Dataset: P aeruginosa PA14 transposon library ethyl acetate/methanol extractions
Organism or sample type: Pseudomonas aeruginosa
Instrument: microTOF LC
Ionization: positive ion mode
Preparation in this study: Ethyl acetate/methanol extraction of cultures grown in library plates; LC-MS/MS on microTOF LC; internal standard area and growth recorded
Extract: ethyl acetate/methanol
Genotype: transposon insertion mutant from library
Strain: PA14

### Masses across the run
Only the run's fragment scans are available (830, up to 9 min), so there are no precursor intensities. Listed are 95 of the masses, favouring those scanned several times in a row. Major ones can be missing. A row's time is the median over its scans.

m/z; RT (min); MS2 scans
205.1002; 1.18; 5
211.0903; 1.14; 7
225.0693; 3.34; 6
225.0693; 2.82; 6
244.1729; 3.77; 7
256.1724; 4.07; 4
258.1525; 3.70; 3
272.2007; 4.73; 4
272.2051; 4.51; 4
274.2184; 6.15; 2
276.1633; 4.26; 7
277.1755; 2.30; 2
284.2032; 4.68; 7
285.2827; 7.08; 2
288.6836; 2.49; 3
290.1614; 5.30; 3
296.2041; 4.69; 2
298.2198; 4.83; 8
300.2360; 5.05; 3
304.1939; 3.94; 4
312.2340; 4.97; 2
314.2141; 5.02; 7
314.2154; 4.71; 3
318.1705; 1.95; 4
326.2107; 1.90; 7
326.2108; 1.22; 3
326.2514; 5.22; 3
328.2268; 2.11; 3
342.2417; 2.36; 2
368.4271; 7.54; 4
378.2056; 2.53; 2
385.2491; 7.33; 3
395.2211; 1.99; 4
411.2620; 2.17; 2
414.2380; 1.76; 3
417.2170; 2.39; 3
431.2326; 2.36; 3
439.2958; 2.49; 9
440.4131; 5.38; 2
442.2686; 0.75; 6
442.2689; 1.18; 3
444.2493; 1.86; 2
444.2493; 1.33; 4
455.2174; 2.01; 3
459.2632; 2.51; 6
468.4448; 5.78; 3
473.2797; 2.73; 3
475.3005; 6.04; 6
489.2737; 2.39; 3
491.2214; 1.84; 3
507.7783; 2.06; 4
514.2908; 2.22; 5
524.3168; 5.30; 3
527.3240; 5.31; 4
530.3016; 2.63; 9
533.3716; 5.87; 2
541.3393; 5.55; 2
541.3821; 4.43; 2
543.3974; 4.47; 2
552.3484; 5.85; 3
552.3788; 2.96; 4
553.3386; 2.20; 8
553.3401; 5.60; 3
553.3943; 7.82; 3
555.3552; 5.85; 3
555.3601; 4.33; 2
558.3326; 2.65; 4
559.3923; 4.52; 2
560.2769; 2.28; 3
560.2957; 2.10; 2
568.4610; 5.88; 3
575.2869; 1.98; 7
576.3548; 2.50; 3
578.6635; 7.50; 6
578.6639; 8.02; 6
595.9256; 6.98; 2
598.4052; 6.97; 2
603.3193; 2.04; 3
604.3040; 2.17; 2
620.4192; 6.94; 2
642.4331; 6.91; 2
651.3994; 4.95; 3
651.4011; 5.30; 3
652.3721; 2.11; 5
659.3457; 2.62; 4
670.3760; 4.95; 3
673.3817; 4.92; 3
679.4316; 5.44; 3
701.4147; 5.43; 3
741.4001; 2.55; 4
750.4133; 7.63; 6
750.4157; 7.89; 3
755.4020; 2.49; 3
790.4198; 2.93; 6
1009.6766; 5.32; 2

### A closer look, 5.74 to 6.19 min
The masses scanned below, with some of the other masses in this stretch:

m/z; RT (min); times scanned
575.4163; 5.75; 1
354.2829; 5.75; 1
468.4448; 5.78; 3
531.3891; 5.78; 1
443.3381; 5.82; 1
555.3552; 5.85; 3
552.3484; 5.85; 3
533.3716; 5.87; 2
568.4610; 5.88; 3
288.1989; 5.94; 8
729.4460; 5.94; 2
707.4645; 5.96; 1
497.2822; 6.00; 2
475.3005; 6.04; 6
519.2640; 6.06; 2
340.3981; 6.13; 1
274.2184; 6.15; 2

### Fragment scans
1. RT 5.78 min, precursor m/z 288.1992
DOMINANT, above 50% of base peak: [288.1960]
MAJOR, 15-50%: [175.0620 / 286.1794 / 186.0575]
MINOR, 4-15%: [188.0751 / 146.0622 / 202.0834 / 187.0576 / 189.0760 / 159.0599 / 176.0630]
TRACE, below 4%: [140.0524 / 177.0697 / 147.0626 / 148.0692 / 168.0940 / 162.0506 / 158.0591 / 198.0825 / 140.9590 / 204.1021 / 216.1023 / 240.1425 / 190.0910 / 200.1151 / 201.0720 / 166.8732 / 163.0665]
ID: Reads as calcium adduct ion (CaC17H30N+). Confidence 0.56.

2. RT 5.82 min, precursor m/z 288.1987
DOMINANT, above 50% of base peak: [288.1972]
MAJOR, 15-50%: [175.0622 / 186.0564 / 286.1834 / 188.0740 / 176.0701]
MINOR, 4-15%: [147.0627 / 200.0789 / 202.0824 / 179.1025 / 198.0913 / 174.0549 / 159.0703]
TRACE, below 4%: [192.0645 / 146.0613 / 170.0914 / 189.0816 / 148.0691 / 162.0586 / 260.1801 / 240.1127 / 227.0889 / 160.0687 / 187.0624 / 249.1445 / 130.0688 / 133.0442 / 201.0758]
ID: Reads as calcium adduct ion (CaC17H30N+). Confidence 0.56.

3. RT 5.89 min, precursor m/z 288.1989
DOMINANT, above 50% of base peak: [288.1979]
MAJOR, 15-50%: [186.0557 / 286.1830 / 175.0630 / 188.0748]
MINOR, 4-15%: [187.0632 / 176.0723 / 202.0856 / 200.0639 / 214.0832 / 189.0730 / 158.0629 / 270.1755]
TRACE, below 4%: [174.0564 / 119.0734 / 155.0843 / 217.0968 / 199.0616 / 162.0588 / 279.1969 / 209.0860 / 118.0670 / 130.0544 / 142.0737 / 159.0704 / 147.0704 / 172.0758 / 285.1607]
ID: Reads as magnesium adduct ion (MgC14H29N2ONa+). Confidence 0.58.

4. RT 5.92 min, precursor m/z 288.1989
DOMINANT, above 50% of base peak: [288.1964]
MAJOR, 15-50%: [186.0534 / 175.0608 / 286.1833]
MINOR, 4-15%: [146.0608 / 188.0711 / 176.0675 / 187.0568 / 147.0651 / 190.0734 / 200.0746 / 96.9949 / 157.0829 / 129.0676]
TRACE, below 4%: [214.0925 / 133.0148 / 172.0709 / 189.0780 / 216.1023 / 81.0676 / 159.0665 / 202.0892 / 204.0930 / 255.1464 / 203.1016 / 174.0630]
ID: Assigned product ions: 188.0711 C11H10NO2+, 146.0608 C9H8NO+. The ion is C18H26NO2+.

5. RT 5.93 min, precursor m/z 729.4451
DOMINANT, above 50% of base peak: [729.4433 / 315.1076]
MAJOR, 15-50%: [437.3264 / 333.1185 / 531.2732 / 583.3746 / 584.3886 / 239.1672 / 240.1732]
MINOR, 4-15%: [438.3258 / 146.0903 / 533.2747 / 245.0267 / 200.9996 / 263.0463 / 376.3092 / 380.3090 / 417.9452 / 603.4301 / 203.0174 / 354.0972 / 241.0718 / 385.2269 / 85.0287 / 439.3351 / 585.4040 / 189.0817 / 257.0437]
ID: C36H66NaO13+; most likely C36H66O13 as [M+Na]+. No structure assigned. A better scan would help confirm this. Confidence 0.80.
Possible structures for C36H66O13 [M+Na]+ (probability):
CCCCCCCCCCCC(CC(=O)OC(CCCCCCC)CC(=O)O)OC1OC(C)C(O)C(O)C1OC1OC(C)C(O)C(O)C1O (in silico): 0.16
other: 0.84

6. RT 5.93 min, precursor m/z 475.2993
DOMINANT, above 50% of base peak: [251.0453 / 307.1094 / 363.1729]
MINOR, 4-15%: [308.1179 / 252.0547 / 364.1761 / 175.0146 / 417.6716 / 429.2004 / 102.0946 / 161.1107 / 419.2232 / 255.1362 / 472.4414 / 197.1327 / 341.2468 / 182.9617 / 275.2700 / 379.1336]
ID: C28H44O4P+; most likely C28H43O4P as [M+H]+. No structure assigned. Confidence 0.87. Likely class: Organic phosphoric acids and derivatives.

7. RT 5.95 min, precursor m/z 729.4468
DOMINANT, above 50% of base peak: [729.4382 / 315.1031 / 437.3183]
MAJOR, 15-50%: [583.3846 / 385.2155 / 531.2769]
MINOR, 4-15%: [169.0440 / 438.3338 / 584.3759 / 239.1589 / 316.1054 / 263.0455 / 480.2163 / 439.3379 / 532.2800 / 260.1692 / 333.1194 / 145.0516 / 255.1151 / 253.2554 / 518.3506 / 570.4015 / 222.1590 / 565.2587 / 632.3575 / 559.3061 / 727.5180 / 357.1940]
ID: Ion formula probably C36H66NaO13+. A better scan would help confirm this. Confidence 0.71.
Possible structures for C36H66O13 [M+Na]+ (probability):
CCCCCCCCCCCC(CC(=O)OC(CCCCCCC)CC(=O)O)OC1OC(C)C(O)C(O)C1OC1OC(C)C(O)C(O)C1O (in silico): 0.12
other: 0.88

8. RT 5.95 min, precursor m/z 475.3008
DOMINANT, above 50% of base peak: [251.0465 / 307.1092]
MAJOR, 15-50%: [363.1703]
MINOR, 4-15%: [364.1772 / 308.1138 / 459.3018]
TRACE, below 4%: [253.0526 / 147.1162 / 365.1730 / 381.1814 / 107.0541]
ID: Assigned ions: 363.1703 C20H28O4P+, 307.1092 C16H20O4P+. C28H44O4P+; most likely C28H43O4P as [M+H]+. No structure assigned. Confidence 0.87. Likely class: Organic phosphoric acids and derivatives.

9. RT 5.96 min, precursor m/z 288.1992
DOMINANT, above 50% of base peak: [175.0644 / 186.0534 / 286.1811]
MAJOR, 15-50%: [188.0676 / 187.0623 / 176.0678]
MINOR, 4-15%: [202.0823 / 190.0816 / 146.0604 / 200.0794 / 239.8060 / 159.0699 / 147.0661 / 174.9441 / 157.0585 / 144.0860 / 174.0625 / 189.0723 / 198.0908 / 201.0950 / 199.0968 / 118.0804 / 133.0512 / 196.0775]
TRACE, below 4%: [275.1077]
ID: Reads as calcium adduct ion (CaC17H30N+). Confidence 0.56.

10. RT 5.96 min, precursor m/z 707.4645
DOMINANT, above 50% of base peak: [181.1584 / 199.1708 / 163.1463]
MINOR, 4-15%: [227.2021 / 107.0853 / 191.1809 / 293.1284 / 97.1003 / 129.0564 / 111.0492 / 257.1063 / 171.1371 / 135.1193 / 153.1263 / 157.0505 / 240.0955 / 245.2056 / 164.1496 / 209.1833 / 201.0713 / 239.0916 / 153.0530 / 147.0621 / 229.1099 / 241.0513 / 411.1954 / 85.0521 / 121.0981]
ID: Appears at about the same time as scan 5, and together they fit one molecule, C36H66O13, as [M+Na]+ there and [M+H]+ here. That would make the ion C36H67O13+.
Possible structures for C36H66O13 [M+H]+ (probability):
CCCCCCCCCC(CC(=O)O)OC(=O)CC(CCCCCCCCC)OC1OC(C)C(O)C(O)C1OC1OC(C)C(O)C(O)C1O: 0.14
other: 0.86

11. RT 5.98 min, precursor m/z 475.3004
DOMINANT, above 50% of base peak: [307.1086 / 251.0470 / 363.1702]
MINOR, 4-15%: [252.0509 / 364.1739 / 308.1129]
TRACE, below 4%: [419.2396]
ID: Fragments: 363.1702 C20H28O4P+, 307.1086 C16H20O4P+. C28H44O4P+; most likely C28H43O4P as [M+H]+. No structure assigned. Confidence 0.88. Likely class: Organic phosphoric acids and derivatives.

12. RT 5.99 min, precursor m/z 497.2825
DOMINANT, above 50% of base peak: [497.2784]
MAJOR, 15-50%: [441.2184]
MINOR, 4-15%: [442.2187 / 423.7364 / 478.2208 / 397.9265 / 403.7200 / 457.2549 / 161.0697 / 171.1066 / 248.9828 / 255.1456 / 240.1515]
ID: Appears at about the same time as scan 6, and the two masses fit one molecule, C28H43O4P, as [M+H]+ there and [M+Na]+ here. The ion is then C28H43NaO4P+.

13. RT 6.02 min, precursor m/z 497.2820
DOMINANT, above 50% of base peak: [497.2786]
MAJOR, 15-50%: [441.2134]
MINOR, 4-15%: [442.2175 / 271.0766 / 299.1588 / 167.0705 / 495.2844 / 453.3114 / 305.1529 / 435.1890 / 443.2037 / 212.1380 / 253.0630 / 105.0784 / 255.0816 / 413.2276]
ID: Elutes with scan 6, and together they fit one molecule, C28H43O4P, as [M+H]+ there and [M+Na]+ here. That would make the ion C28H43NaO4P+.

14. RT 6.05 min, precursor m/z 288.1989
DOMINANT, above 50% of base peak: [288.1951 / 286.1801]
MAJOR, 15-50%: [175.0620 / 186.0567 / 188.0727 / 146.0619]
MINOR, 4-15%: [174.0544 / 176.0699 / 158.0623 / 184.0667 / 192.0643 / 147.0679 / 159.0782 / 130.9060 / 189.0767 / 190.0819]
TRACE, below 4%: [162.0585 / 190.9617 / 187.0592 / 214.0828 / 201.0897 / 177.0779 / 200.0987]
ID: Reads as calcium adduct ion (CaC17H30N+). Confidence 0.56.

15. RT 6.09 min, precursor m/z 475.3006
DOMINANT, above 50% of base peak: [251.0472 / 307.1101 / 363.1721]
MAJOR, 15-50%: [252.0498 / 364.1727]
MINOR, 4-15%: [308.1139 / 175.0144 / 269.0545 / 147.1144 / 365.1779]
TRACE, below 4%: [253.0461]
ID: Assigned product ions: 363.1721 C20H28O4P+, 307.1101 C16H20O4P+, 175.0144 C6H8O4P+. C28H44O4P+; most likely C28H43O4P as [M+H]+. No structure assigned. Confidence 0.89. Likely class: Organic phosphoric acids and derivatives.

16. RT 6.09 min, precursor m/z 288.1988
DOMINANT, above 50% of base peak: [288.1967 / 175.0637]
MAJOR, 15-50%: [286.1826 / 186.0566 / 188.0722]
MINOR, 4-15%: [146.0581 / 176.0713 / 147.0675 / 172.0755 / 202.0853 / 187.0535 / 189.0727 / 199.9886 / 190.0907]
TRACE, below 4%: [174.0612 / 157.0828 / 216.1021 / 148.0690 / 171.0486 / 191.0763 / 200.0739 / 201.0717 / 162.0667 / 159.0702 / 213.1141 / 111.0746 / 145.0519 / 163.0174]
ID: Reads as calcium adduct ion (CaC17H30N+). Confidence 0.56.

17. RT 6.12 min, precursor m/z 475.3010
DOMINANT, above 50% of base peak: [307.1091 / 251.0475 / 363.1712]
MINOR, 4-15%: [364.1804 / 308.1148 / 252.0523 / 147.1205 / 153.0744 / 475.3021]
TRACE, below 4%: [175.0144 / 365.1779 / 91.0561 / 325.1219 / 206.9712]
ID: Assigned product ions: 363.1712 C20H28O4P+, 307.1091 C16H20O4P+. C28H44O4P+; most likely C28H43O4P as [M+H]+. No structure assigned. Confidence 0.88. Likely class: Organic phosphoric acids and derivatives.

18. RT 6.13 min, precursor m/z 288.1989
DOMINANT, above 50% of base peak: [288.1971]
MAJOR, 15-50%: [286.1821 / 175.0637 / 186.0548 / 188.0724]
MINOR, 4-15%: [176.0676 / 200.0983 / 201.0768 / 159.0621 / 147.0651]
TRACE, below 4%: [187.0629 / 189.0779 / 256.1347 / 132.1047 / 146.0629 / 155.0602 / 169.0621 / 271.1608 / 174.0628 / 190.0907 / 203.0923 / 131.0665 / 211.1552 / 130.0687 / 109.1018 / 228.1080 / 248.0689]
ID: Reads as calcium adduct ion (CaC17H30N+). Confidence 0.56.

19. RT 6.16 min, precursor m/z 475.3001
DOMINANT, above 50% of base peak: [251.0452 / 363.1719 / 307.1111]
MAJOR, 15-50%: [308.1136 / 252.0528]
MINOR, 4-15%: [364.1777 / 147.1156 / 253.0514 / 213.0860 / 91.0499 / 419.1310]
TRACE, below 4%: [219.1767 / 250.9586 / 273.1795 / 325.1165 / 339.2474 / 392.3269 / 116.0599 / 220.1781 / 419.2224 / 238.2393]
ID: Assigned product ions: 363.1719 C20H28O4P+, 307.1111 C16H20O4P+, 251.0452 C12H12O4P+. C28H44O4P+; most likely C28H43O4P as [M+H]+. No structure assigned. Confidence 0.86. Likely class: Organic phosphoric acids and derivatives.

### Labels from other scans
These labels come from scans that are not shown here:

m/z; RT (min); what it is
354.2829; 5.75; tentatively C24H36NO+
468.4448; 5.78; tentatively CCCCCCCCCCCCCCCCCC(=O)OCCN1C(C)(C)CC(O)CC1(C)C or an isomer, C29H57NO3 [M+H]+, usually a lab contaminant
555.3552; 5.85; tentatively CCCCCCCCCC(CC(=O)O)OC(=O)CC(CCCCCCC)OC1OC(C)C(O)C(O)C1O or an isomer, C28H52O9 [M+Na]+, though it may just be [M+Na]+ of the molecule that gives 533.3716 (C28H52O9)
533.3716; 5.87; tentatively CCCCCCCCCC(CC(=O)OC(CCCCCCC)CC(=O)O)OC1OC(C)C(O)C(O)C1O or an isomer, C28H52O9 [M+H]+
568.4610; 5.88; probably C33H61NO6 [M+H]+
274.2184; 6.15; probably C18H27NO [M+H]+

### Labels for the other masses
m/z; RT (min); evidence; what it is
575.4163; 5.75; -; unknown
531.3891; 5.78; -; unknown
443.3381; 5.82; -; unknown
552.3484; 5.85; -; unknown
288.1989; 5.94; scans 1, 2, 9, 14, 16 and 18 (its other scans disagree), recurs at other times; probably a calcium adduct ion (perhaps background, or a peak's tail)
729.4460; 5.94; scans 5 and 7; probably C36H66O13 [M+Na]+
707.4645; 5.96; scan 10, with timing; probably [M+H]+ of the molecule that gives 729.4460 (C36H66O13)
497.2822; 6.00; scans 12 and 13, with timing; probably [M+Na]+ of the molecule that gives 475.3005 (C28H43O4P)
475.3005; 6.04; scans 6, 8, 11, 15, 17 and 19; probably C28H43O4P [M+H]+
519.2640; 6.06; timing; probably [M+2Na-H]+ of the molecule that gives 475.3005 (C28H43O4P)
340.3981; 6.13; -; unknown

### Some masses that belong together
- At 5.94 min, 2 masses probably come from one molecule, C36H66O13: 729.4460 [M+Na]+ and 707.4645 [M+H]+.
- At 6.04 min, 3 masses probably come from one molecule, C28H43O4P: 475.3005 [M+H]+, 497.2822 [M+Na]+ and 519.2640 [M+2Na-H]+.